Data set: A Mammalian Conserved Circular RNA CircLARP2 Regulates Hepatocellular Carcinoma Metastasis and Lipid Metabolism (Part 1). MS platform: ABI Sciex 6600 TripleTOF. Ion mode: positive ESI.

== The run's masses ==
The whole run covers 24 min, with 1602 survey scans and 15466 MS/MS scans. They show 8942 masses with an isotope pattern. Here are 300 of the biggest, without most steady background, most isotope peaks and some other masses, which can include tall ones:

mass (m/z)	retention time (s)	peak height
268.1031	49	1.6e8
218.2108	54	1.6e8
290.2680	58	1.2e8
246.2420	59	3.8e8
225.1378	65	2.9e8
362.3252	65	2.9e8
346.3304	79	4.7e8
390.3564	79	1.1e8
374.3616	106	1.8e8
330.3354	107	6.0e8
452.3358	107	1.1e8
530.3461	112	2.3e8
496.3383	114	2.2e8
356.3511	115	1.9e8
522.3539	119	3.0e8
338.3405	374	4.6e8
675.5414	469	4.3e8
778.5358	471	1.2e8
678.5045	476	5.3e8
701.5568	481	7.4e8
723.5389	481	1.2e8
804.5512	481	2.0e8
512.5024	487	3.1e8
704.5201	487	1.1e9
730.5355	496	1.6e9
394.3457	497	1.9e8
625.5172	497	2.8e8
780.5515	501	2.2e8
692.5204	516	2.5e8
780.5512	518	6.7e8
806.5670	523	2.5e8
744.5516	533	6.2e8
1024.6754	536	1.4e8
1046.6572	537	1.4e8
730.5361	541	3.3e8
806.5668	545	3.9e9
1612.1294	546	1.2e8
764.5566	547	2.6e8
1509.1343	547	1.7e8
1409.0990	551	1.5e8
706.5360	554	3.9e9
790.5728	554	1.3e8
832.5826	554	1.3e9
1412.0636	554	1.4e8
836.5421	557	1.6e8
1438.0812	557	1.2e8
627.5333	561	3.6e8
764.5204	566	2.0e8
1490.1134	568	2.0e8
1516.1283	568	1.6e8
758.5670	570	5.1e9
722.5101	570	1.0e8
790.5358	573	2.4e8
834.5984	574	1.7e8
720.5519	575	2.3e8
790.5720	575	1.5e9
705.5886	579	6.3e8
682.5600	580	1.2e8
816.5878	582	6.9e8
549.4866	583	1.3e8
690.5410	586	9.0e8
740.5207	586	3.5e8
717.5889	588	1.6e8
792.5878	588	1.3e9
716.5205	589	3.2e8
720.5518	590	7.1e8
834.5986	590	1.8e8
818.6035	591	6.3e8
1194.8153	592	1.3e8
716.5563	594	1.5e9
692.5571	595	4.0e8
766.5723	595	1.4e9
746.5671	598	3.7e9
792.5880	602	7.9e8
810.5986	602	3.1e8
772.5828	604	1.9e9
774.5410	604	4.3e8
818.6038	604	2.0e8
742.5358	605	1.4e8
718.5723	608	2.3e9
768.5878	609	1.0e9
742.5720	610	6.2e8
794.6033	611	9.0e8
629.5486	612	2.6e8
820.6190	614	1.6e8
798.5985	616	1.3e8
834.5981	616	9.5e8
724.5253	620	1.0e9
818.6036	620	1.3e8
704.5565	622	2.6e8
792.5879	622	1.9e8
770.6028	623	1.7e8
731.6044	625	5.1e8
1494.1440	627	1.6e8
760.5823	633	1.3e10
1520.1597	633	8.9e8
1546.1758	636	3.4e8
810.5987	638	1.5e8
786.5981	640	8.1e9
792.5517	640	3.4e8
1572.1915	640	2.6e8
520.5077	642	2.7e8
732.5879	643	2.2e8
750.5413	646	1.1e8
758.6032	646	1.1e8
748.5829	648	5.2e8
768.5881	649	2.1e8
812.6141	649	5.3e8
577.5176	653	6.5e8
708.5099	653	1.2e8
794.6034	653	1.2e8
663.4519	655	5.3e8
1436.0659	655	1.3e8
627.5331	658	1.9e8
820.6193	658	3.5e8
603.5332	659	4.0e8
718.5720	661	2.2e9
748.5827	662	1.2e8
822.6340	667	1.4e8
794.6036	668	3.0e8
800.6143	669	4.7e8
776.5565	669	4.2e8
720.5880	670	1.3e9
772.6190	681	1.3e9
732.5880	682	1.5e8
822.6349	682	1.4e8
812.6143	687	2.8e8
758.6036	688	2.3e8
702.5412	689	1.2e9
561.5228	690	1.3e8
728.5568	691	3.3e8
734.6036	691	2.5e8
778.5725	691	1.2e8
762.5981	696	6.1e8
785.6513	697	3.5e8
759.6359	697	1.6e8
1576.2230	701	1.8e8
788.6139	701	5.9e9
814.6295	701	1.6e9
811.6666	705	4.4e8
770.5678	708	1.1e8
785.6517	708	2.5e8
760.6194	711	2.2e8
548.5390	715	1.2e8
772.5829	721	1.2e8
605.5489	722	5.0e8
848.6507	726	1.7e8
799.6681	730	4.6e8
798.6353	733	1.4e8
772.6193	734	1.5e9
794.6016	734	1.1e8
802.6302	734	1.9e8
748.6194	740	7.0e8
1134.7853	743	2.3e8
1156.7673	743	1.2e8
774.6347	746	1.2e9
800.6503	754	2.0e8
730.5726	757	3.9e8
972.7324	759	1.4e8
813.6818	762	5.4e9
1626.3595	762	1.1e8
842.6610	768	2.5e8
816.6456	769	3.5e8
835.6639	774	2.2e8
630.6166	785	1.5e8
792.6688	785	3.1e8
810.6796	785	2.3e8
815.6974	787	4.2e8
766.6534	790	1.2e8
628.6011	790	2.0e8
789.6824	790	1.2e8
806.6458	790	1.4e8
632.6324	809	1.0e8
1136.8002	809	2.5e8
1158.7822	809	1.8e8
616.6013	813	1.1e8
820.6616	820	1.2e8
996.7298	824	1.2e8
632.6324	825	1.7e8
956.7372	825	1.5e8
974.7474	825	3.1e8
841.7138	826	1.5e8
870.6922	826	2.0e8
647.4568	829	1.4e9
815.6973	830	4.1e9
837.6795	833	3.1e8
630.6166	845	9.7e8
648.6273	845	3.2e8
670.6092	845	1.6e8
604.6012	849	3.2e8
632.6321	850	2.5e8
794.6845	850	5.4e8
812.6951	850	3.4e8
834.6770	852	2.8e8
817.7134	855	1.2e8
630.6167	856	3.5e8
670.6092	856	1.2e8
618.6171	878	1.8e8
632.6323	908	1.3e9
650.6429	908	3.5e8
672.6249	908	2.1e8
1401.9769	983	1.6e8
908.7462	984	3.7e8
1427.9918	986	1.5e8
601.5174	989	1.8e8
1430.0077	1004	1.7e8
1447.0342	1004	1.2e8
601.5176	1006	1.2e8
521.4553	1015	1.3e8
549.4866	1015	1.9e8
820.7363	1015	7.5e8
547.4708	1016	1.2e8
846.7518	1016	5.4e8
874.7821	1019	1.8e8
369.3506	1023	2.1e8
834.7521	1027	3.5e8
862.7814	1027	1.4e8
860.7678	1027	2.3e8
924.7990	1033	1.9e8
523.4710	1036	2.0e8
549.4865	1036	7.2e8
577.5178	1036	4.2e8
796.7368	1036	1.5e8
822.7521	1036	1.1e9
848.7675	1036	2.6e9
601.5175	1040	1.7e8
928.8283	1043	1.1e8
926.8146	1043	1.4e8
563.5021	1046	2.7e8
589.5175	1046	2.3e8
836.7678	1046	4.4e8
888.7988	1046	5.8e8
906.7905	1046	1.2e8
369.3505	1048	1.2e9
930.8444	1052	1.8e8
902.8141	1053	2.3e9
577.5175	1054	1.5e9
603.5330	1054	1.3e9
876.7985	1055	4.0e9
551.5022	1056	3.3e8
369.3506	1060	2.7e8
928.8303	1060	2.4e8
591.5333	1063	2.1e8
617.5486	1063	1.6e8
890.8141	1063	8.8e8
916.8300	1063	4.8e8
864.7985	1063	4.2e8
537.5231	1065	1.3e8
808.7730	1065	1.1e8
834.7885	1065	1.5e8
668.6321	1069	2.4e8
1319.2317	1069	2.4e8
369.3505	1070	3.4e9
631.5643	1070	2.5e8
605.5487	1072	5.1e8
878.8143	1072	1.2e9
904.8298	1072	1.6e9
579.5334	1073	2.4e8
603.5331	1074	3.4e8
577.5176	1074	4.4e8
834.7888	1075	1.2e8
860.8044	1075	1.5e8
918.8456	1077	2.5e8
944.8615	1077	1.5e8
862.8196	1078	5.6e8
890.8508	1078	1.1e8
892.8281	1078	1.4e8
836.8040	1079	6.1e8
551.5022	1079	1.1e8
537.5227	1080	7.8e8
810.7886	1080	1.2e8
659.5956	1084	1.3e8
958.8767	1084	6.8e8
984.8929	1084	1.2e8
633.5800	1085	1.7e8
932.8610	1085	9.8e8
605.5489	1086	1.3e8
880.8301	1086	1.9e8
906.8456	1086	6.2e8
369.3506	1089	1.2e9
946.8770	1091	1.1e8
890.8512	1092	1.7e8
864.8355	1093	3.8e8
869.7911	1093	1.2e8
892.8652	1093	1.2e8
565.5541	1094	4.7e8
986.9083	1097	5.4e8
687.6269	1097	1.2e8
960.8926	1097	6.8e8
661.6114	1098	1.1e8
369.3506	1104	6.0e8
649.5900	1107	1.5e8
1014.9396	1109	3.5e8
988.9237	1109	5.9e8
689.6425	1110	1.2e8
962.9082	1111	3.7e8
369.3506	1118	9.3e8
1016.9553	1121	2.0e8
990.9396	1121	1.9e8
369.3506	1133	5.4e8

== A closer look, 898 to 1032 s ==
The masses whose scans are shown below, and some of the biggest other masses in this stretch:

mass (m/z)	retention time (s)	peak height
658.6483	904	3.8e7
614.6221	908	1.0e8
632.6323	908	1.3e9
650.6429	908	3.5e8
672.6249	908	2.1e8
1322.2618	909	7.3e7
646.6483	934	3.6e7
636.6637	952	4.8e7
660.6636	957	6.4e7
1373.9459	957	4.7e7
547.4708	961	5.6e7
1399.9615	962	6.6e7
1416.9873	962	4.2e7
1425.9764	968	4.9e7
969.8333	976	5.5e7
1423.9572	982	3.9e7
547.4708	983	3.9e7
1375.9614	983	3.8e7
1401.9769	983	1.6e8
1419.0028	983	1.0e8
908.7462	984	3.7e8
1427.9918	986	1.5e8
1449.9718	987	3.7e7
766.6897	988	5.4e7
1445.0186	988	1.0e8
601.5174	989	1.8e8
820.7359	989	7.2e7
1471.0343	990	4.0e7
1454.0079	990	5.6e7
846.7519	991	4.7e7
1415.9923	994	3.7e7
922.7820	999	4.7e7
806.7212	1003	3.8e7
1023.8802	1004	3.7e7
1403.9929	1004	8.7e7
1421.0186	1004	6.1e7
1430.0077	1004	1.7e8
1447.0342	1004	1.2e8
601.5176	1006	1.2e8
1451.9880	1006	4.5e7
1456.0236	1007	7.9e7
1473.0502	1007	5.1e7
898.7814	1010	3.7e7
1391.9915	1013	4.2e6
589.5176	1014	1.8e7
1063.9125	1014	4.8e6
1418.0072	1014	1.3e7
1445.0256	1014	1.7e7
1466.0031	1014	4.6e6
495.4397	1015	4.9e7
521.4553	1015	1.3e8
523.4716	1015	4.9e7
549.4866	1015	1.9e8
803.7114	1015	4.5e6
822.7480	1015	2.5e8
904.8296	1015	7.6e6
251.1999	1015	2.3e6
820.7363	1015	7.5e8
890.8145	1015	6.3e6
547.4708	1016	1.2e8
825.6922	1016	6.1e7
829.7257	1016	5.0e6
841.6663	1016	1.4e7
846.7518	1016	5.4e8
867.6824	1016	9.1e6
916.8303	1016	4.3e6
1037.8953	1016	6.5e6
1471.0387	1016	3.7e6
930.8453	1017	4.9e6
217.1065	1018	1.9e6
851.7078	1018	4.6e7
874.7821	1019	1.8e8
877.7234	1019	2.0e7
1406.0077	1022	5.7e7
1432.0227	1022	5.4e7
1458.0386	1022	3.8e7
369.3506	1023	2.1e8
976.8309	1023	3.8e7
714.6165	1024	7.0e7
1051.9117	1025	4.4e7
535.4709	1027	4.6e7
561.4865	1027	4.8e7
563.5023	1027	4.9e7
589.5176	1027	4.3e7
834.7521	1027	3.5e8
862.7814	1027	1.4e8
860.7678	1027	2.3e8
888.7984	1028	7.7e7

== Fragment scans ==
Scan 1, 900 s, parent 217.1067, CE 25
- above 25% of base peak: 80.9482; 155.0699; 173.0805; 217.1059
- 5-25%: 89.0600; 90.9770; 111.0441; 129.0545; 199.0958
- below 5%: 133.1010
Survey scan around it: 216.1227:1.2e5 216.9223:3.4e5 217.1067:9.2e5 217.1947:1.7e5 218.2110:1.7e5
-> C10H17O5+; most likely C10H16O5 as [M+H]+. No structure assigned. Confidence 0.79.
Structure candidates, most likely first:
- Lactone G (AA-DEG), O=C1CCCCC(=O)OCCOCCO1 as [M+H]+ 29%
- bis(2-hydroxyethyl) hexanedioate, O=C(CCCCC(=O)OCCO)OCCO as [M+H-H2O]+ 5%
- not listed 66%
Fragment ions:
- 89.0600: C4H9O2+
- 111.0441: C6H7O2+
- 129.0545: C6H9O3+ (C4H8O2 lost)
- 155.0699: C8H11O3+ (C2H6O2 lost)
- 173.0805: C8H13O4+ (C2H4O lost)
- 199.0958: C10H15O4+ (H2O lost)
- 217.1059: C10H17O5+ precursor

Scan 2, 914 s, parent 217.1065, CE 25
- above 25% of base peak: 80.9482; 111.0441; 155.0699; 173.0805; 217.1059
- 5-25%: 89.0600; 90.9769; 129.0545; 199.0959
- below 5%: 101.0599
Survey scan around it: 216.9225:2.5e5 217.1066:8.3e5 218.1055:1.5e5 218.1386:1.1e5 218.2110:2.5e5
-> C10H17O5+; most likely C10H16O5 as [M+H]+. No structure assigned. Confidence 0.79.
Structure candidates, most likely first:
- Lactone G (AA-DEG), O=C1CCCCC(=O)OCCOCCO1 as [M+H]+ 29%
- bis(2-hydroxyethyl) hexanedioate, O=C(CCCCC(=O)OCCO)OCCO as [M+H-H2O]+ 5%
- not listed 66%
Fragment ions:
- 89.0600: C4H9O2+
- 101.0599: C5H9O2+
- 111.0441: C6H7O2+
- 129.0545: C6H9O3+ (C4H8O2 lost)
- 155.0699: C8H11O3+ (C2H6O2 lost)
- 173.0805: C8H13O4+ (C2H4O lost)
- 199.0959: C10H15O4+ (H2O lost)
- 217.1059: C10H17O5+ precursor

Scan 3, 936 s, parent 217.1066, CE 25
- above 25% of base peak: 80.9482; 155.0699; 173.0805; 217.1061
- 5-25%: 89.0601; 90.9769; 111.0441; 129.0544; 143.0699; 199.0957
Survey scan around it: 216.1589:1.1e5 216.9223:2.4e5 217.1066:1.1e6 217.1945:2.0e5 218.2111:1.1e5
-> C10H17O5+; most likely C10H16O5 as [M+H]+. No structure assigned. Confidence 0.79.
Structure candidates, most likely first:
- Lactone G (AA-DEG), O=C1CCCCC(=O)OCCOCCO1 as [M+H]+ 29%
- bis(2-hydroxyethyl) hexanedioate, O=C(CCCCC(=O)OCCO)OCCO as [M+H-H2O]+ 5%
- not listed 66%
Fragment ions:
- 89.0601: C4H9O2+
- 111.0441: C6H7O2+
- 129.0544: C6H9O3+ (C4H8O2 lost)
- 143.0699: C7H11O3+ (C3H6O2 lost)
- 155.0699: C8H11O3+ (C2H6O2 lost)
- 173.0805: C8H13O4+ (C2H4O lost)
- 199.0957: C10H15O4+ (H2O lost)
- 217.1061: C10H17O5+ precursor

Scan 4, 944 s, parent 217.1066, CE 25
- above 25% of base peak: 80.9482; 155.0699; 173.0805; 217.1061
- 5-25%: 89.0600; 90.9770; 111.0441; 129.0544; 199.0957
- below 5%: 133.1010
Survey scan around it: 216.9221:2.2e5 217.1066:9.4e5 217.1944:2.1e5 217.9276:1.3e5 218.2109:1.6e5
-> C10H17O5+; most likely C10H16O5 as [M+H]+. No structure assigned. Confidence 0.80.
Structure candidates, most likely first:
- Lactone G (AA-DEG), O=C1CCCCC(=O)OCCOCCO1 as [M+H]+ 29%
- bis(2-hydroxyethyl) hexanedioate, O=C(CCCCC(=O)OCCO)OCCO as [M+H-H2O]+ 5%
- not listed 66%
Fragment ions:
- 89.0600: C4H9O2+
- 111.0441: C6H7O2+
- 129.0544: C6H9O3+ (C4H8O2 lost)
- 155.0699: C8H11O3+ (C2H6O2 lost)
- 173.0805: C8H13O4+ (C2H4O lost)
- 199.0957: C10H15O4+ (H2O lost)
- 217.1061: C10H17O5+ precursor

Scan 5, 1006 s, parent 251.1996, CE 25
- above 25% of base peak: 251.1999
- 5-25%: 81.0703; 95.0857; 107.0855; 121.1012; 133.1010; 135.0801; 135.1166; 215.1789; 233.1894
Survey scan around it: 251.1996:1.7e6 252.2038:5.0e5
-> Ion formula C16H27O2+; adduct and structure open. Confidence 1.00.
Fragment ions:
- 81.0703: C6H9+
- 95.0857: C7H11+
- 107.0855: C8H11+
- 121.1012: C9H13+
- 133.1010: C10H13+
- 135.0801: C9H11O+
- 135.1166: C10H15+
- 215.1789: C16H23+ (2 H2O lost)
- 233.1894: C16H25O+ (H2O lost)
- 251.1999: C16H27O2+ precursor

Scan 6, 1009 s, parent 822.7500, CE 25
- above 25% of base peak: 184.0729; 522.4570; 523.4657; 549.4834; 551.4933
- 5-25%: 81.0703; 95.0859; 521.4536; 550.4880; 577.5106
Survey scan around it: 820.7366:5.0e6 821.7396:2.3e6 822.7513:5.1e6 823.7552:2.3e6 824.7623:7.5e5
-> By mass alone: 95.0859 C7H11+, 81.0703 C6H9+.

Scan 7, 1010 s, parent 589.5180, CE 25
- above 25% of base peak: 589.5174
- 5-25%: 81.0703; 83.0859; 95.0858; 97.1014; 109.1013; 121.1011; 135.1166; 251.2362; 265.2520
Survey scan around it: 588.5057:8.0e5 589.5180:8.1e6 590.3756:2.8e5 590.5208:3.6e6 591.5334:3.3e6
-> Ion formula C38H69O4+; adduct and structure open. Confidence 0.99. Class: Glycerolipids.
Fragment ions:
- 81.0703: C6H9+
- 83.0859: C6H11+
- 95.0858: C7H11+
- 97.1014: C7H13+
- 109.1013: C8H13+
- 121.1011: C9H13+
- 135.1166: C10H15+
- 251.2362: C17H31O+
- 265.2520: C18H33O+
- 589.5174: C38H69O4+ precursor

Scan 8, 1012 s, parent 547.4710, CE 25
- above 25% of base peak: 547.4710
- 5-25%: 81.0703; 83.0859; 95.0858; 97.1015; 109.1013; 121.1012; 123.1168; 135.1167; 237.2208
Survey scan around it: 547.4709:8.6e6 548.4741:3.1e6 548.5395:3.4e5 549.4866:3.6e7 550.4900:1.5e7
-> Ion formula C35H63O4+; adduct and structure open. Confidence 0.99. Class: Glycerolipids.
Fragment ions:
- 81.0703: C6H9+
- 83.0859: C6H11+
- 95.0858: C7H11+
- 97.1015: C7H13+
- 109.1013: C8H13+
- 121.1012: C9H13+
- 123.1168: C9H15+
- 135.1167: C10H15+
- 237.2208: C16H29O+
- 547.4710: C35H63O4+ precursor

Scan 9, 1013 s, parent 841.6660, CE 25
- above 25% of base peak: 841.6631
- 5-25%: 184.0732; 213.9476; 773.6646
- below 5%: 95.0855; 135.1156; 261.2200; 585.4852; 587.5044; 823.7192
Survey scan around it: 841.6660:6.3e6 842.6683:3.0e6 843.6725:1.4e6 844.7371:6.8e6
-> By mass alone: 95.0855 C7H11+.

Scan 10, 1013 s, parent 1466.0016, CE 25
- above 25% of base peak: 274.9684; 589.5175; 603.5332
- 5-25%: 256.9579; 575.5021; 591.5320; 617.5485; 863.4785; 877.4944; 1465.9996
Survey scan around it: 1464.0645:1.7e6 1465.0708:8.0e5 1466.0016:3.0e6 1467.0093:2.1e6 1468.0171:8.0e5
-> Not annotated.

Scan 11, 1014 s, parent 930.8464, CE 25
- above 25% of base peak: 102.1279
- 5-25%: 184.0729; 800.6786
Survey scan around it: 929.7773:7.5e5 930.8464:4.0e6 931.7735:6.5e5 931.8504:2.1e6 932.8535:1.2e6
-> Tentative composition C59H112NO6+. Confidence 0.83.

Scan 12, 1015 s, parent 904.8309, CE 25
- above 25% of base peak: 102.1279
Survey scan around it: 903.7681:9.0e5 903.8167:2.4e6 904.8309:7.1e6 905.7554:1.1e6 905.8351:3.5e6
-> Tentative composition C57H110NO6+. Confidence 0.86.

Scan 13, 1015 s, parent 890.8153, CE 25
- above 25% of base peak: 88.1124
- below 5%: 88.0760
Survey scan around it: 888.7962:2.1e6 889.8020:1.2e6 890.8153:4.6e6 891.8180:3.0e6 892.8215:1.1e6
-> Tentative composition C56H108NO6+. Confidence 0.84. Class: Glycerolipids.

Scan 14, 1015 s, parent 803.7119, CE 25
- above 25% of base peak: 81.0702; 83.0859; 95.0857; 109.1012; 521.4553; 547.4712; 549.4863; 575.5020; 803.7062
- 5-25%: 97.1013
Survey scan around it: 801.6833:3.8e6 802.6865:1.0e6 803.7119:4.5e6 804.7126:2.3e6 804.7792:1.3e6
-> By mass alone: 109.1012 C8H13+, 97.1013 C7H13+, 95.0857 C7H11+, 83.0859 C6H11+, 81.0702 C6H9+.

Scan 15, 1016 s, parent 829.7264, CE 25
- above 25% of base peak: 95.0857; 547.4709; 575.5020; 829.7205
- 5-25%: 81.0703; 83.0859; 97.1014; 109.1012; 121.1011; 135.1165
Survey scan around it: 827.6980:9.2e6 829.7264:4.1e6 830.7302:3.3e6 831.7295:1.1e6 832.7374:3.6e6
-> By mass alone: 135.1165 C10H15+, 121.1011 C9H13+, 109.1012 C8H13+, 97.1014 C7H13+, 95.0857 C7H11+, 83.0859 C6H11+, 81.0703 C6H9+.

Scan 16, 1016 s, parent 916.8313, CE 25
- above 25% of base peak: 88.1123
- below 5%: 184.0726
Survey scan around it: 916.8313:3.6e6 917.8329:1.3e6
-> Tentative composition C58H110NO6+. Confidence 0.64.

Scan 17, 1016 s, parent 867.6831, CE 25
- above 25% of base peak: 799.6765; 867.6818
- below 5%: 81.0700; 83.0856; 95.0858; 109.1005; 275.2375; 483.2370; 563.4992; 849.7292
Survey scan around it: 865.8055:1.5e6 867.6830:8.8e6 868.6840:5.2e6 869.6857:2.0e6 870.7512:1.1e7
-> Tentative composition C53H96KO6+. This ion alone may not settle the call.

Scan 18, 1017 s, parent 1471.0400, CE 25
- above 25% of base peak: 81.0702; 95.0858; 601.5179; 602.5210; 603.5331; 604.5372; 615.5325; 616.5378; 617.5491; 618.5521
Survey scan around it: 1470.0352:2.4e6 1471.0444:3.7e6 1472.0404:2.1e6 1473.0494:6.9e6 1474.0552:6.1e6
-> By mass alone: 95.0858 C7H11+, 81.0702 C6H9+.

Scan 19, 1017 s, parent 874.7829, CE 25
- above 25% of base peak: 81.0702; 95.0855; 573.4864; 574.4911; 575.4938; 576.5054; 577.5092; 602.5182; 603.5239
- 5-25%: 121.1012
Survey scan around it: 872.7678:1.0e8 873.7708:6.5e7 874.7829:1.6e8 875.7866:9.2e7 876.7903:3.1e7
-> Ion formula C55H104NO6+; adduct and structure open.

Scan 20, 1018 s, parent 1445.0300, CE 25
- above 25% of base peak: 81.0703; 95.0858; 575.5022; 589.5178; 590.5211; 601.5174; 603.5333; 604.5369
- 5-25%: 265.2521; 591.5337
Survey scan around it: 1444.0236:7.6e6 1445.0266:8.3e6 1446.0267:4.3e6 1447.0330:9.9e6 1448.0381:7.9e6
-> By mass alone: 95.0858 C7H11+, 81.0703 C6H9+.

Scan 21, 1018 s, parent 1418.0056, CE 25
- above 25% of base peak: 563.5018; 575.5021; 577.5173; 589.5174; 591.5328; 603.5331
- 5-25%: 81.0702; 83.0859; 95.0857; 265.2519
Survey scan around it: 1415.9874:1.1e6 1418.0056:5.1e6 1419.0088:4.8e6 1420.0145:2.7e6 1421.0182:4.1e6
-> By mass alone: 95.0857 C7H11+, 83.0859 C6H11+, 81.0702 C6H9+.

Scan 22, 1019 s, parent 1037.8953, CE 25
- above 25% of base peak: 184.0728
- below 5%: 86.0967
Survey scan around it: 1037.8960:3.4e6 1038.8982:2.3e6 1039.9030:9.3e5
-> [M+H]+ of C62H121N2O7P; a weak lead is CCCCCCCCC=CCCCCCCCCCCCC(=O)NC(COP(=O)([O-])OCC[N+](C)(C)C)C(C=CCCCCCCCCCCCC)OC(=O)CCCCCCCCCCCCCCCCC or something close to it. Confidence 0.51. Class: Sphingolipids.
Fragment ions:
- 86.0967: C5H12N+
- 184.0728: C5H15NO4P+

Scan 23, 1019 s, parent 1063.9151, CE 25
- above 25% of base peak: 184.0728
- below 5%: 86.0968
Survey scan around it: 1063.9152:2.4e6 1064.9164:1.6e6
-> [M+H]+ of C64H123N2O7P; a weak lead is CCCCCCCCC=CCCCCCCCCCCCCCC(=O)OC(C=CCCCCCCCCCCCCC)C(COP(=O)([O-])OCC[N+](C)(C)C)NC(=O)CCCCCC=CCCCCCCCCC or something close to it. Confidence 0.51.
Fragment ions:
- 184.0728: C5H15NO4P+

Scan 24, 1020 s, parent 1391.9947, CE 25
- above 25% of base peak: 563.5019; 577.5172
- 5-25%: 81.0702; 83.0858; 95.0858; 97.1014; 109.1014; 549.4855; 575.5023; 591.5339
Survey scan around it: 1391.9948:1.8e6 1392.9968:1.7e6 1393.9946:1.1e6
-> By mass alone: 109.1014 C8H13+, 97.1014 C7H13+, 95.0858 C7H11+, 83.0858 C6H11+, 81.0702 C6H9+.

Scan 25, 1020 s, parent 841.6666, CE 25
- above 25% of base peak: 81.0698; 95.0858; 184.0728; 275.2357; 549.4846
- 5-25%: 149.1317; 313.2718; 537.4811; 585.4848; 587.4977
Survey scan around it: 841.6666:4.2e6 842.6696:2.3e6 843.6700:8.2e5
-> By mass alone: 95.0858 C7H11+, 81.0698 C6H9+.

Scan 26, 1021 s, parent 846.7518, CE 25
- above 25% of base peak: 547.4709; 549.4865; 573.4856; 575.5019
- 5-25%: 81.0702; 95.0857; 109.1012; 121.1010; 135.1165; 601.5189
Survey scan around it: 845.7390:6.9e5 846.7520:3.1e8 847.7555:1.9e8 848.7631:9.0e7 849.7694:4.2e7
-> Appears at about the same time as scan 17, and the two masses fit one molecule, C53H96O6, as [M+K]+ there and [M+NH4]+ here. Level 3: TG 50:3 | C53H96O6 | [M+NH4]+.
Fragment ions:
- 81.0702: C6H9+
- 95.0857: C7H11+
- 109.1012: C8H13+
- 121.1010: C9H13+
- 135.1165: C10H15+
- 547.4709: C35H63O4+
- 549.4865: C35H65O4+
- 575.5019: C37H67O4+
- 601.5189: C39H69O4+

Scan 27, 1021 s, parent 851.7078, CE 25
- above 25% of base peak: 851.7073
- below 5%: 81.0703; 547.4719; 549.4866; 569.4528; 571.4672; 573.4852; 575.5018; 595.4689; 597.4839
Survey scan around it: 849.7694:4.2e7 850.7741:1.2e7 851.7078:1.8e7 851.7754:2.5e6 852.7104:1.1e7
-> Comes out with scan 26, and together they fit one molecule, C53H96O6, as [M+NH4]+ there and [M+Na]+ here. So this ion is probably C53H96NaO6+.
Fragment ions:
- 81.0703: C6H9+
- 547.4719: C35H63O4+
- 569.4528: C35H62NaO4+
- 573.4852: C35H66NaO4+
- 595.4689: C37H64NaO4+
- 597.4839: C37H66NaO4+
- 851.7073: C53H96NaO6+ precursor

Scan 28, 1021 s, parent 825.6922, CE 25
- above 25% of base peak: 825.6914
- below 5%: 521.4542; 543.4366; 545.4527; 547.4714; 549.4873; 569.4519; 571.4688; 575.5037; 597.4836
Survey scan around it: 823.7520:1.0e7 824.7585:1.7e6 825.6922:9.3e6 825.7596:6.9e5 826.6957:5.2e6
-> C51H94NaO6+; most likely C51H94O6 as [M+Na]+. No structure assigned. Confidence 0.98. Class: Glycerolipids.
Fragment ions:
- 521.4542: C31H62NaO4+
- 545.4527: C33H62NaO4+
- 571.4688: C35H64NaO4+
- 575.5037: C37H67O4+
- 825.6914: C51H94NaO6+ precursor

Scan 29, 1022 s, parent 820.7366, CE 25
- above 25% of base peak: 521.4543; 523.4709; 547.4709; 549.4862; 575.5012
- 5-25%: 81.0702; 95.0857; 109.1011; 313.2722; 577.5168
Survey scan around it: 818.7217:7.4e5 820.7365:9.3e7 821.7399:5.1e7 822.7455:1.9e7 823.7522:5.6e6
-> Appears at about the same time as scan 28, and the two masses fit one molecule, C51H94O6, as [M+Na]+ there and [M+NH4]+ here. Lipid: TG 48:2 (C51H94O6, [M+NH4]+). Sum composition; the individual chains are not resolved.
Fragment ions:
- 81.0702: C6H9+
- 95.0857: C7H11+
- 109.1011: C8H13+
- 523.4709: C33H63O4+
- 547.4709: C35H63O4+
- 549.4862: C35H65O4+

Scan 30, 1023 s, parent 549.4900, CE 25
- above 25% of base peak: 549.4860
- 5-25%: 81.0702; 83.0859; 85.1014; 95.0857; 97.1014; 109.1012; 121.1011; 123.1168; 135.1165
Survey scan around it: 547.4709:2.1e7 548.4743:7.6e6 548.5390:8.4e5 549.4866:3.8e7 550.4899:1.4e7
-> Appears at about the same time as scan 26, whose fragments include this mass, so it may be a piece formed before the scan. Without that clue: By mass alone: 135.1165 C10H15+, 123.1168 C9H15+, 121.1011 C9H13+, 109.1012 C8H13+, 97.1014 C7H13+, 95.0857 C7H11+, 85.1014 C6H13+, 83.0859 C6H11+, 81.0702 C6H9+.

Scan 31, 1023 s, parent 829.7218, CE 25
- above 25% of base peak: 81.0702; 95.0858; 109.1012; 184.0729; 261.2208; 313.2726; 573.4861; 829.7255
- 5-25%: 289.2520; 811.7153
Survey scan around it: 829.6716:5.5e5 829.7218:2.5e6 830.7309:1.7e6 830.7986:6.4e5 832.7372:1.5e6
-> Elutes with scan 26, and together they fit one molecule, C53H96O6, as [M+NH4]+ there and [M+H]+ here. From this scan alone: Mass differences fit H2O to 811.7153. By mass alone: 109.1012 C8H13+, 95.0858 C7H11+, 81.0702 C6H9+.

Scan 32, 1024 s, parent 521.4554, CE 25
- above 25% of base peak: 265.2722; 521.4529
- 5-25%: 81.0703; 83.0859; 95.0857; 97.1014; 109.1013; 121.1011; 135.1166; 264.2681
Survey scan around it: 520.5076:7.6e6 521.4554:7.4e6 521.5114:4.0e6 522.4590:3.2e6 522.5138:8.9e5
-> By mass alone: 135.1166 C10H15+, 121.1011 C9H13+, 109.1013 C8H13+, 97.1014 C7H13+, 95.0857 C7H11+, 83.0859 C6H11+, 81.0703 C6H9+.

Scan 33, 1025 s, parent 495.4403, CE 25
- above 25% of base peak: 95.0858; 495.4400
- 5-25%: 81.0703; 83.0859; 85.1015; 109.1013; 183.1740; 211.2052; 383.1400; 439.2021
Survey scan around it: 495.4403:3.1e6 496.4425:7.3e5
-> Ion formula C31H59O4+; adduct and structure open. Confidence 0.98. Class: Glycerolipids.
Fragment ions:
- 81.0703: C6H9+
- 83.0859: C6H11+
- 85.1015: C6H13+
- 95.0858: C7H11+
- 109.1013: C8H13+
- 183.1740: C12H23O+
- 211.2052: C14H27O+
- 495.4400: C31H59O4+ precursor

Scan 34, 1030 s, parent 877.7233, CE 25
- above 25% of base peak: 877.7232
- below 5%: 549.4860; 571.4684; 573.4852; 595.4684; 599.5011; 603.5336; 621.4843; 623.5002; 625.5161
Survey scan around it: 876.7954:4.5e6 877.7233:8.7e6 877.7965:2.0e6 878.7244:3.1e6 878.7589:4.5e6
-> Tentative composition C55H98NaO6+.
Fragment ions:
- 549.4860: C33H66NaO4+
- 571.4684: C35H64NaO4+
- 573.4852: C35H66NaO4+
- 595.4684: C37H64NaO4+
- 599.5011: C37H68NaO4+
- 621.4843: C39H66NaO4+
- 623.5002: C39H68NaO4+
- 625.5161: C39H70NaO4+
- 877.7232: C55H98NaO6+ precursor

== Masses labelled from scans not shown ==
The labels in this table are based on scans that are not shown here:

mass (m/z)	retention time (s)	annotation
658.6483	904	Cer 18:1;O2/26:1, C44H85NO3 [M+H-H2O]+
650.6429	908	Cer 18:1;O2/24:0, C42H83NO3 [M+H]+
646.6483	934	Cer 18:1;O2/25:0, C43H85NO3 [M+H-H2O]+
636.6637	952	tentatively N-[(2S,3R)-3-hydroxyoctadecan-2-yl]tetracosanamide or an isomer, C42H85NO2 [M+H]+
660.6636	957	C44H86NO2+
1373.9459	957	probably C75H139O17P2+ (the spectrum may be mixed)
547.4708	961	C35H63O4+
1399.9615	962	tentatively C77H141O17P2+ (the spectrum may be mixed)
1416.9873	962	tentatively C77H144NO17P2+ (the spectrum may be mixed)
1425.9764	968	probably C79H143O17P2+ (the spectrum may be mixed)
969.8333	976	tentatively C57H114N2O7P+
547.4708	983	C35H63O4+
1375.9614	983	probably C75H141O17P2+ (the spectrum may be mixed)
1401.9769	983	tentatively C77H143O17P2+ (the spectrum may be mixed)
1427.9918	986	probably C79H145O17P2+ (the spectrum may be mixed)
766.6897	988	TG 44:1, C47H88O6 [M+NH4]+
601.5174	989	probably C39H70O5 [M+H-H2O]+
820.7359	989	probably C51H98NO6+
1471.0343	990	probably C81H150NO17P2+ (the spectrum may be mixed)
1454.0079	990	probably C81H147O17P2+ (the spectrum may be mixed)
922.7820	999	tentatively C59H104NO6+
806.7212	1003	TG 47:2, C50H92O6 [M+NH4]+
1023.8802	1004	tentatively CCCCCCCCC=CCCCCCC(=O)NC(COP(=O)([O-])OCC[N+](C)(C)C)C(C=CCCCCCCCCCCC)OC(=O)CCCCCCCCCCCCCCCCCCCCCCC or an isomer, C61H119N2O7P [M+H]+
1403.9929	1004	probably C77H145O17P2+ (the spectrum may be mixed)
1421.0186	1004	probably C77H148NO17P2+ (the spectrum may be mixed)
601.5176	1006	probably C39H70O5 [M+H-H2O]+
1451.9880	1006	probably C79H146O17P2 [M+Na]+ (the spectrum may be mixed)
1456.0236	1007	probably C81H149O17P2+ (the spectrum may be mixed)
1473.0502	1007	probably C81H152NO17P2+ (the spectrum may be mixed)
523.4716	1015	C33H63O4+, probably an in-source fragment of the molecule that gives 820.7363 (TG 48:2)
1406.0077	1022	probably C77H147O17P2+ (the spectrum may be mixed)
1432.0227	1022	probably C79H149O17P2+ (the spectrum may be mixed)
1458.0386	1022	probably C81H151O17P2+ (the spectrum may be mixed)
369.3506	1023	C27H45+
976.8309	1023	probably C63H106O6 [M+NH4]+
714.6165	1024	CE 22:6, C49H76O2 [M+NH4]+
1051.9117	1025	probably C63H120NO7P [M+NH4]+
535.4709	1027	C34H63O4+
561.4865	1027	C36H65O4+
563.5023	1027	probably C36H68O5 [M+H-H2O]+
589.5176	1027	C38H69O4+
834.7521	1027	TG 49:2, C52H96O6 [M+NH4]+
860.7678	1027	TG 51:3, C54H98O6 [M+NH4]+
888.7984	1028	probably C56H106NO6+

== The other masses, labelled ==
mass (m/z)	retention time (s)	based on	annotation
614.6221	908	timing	probably [M+H-2H2O]+ of the molecule that gives 650.6429 (Cer 18:1;O2/24:0)
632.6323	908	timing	probably [M+H-H2O]+ of the molecule that gives 650.6429 (Cer 18:1;O2/24:0)
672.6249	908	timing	probably [M+Na]+ of the molecule that gives 650.6429 (Cer 18:1;O2/24:0)
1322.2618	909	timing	probably [2M+Na]+ of the molecule that gives 650.6429 (Cer 18:1;O2/24:0)
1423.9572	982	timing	probably [M+Na]+ of the molecule that gives 1401.9769 (tentatively C77H142O17P2)
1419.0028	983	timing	probably [M+NH4]+ of the molecule that gives 1401.9769 (tentatively C77H142O17P2)
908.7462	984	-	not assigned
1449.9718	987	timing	probably [M+Na]+ of the molecule that gives 1427.9918 (C79H144O17P2)
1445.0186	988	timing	probably [M+NH4]+ of the molecule that gives 1427.9918 (C79H144O17P2)
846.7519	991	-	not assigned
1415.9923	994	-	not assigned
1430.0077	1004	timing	probably [M+H]+ of the molecule that gives 1451.9880 (C79H146O17P2)
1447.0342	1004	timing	probably [M+NH4]+ of the molecule that gives 1451.9880 (C79H146O17P2)
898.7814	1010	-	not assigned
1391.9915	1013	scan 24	not assigned
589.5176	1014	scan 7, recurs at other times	C38H69O4+ (perhaps background, or a peak's tail)
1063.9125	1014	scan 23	tentatively CCCCCCCCC=CCCCCCCCCCCCCCC(=O)OC(C=CCCCCCCCCCCCCC)C(COP(=O)([O-])OCC[N+](C)(C)C)NC(=O)CCCCCC=CCCCCCCCCC or an isomer, C64H123N2O7P [M+H]+
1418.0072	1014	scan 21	not assigned
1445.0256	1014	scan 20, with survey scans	probably an isotope peak of 1444.0236
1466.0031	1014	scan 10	not assigned
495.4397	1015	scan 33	C31H59O4+
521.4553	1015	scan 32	not assigned
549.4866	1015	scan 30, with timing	probably an in-source fragment of the molecule that gives 820.7363 (TG 48:2)
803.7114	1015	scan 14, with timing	probably [M+H]+ of the molecule that gives 820.7363 (TG 48:2)
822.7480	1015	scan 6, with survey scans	probably an isotope peak of 820.7363
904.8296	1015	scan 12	tentatively C57H110NO6+
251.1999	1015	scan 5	C16H27O2+
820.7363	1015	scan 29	TG 48:2, C51H94O6 [M+NH4]+
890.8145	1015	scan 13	tentatively C56H108NO6+
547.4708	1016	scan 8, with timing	C35H63O4+, probably an in-source fragment of the molecule that gives 820.7363 (TG 48:2)
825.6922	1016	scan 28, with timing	probably [M+Na]+ of the molecule that gives 820.7363 (TG 48:2)
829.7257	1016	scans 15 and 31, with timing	probably [M+H]+ of the molecule that gives 846.7518 (TG 50:3)
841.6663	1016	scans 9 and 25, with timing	probably [M+K]+ of the molecule that gives 820.7363 (TG 48:2)
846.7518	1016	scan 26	TG 50:3, C53H96O6 [M+NH4]+
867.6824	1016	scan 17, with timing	probably [M+K]+ of the molecule that gives 846.7518 (TG 50:3)
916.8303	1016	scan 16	tentatively C58H110NO6+
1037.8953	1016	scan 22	tentatively CCCCCCCCC=CCCCCCCCCCCCC(=O)NC(COP(=O)([O-])OCC[N+](C)(C)C)C(C=CCCCCCCCCCCCC)OC(=O)CCCCCCCCCCCCCCCCC or an isomer, C62H121N2O7P [M+H]+
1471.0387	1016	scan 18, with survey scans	probably an isotope peak of 1470.0372
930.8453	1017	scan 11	tentatively C59H112NO6+
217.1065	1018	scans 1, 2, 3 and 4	probably C10H16O5 [M+H]+
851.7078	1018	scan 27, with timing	probably [M+Na]+ of the molecule that gives 846.7518 (TG 50:3)
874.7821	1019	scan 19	probably C55H104NO6+
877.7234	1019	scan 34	tentatively C55H98NaO6+
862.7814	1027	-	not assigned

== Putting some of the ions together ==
- At 908 s, 5 masses probably come from one molecule, Cer 18:1;O2/24:0 (C42H83NO3): 650.6429 [M+H]+, 672.6249 [M+Na]+, 632.6323 [M+H-H2O]+, 614.6221 [M+H-2H2O]+ and 1322.2618 [2M+Na]+.
- At 983 s, 3 masses probably come from one molecule, C77H142O17P2: 1401.9769 [M+H]+, 1423.9572 [M+Na]+ and 1419.0028 [M+NH4]+.
- At 986 s, 3 masses probably come from one molecule, C79H144O17P2: 1427.9918 [M+H]+, 1449.9718 [M+Na]+ and 1445.0186 [M+NH4]+.
- At 1006 s, 3 masses probably come from one molecule, C79H146O17P2: 1451.9880 [M+Na]+, 1430.0077 [M+H]+ and 1447.0342 [M+NH4]+.
- At 1015 s, 7 masses probably come from one molecule, TG 48:2 (C51H94O6): 820.7363 [M+NH4]+, 803.7114 [M+H]+, 825.6922 [M+Na]+, 841.6663 [M+K]+, 523.4716 fragment, 547.4708 fragment and 549.4866 fragment.
- At 1016 s, 4 masses probably come from one molecule, TG 50:3 (C53H96O6): 846.7518 [M+NH4]+, 829.7257 [M+H]+, 851.7078 [M+Na]+ and 867.6824 [M+K]+.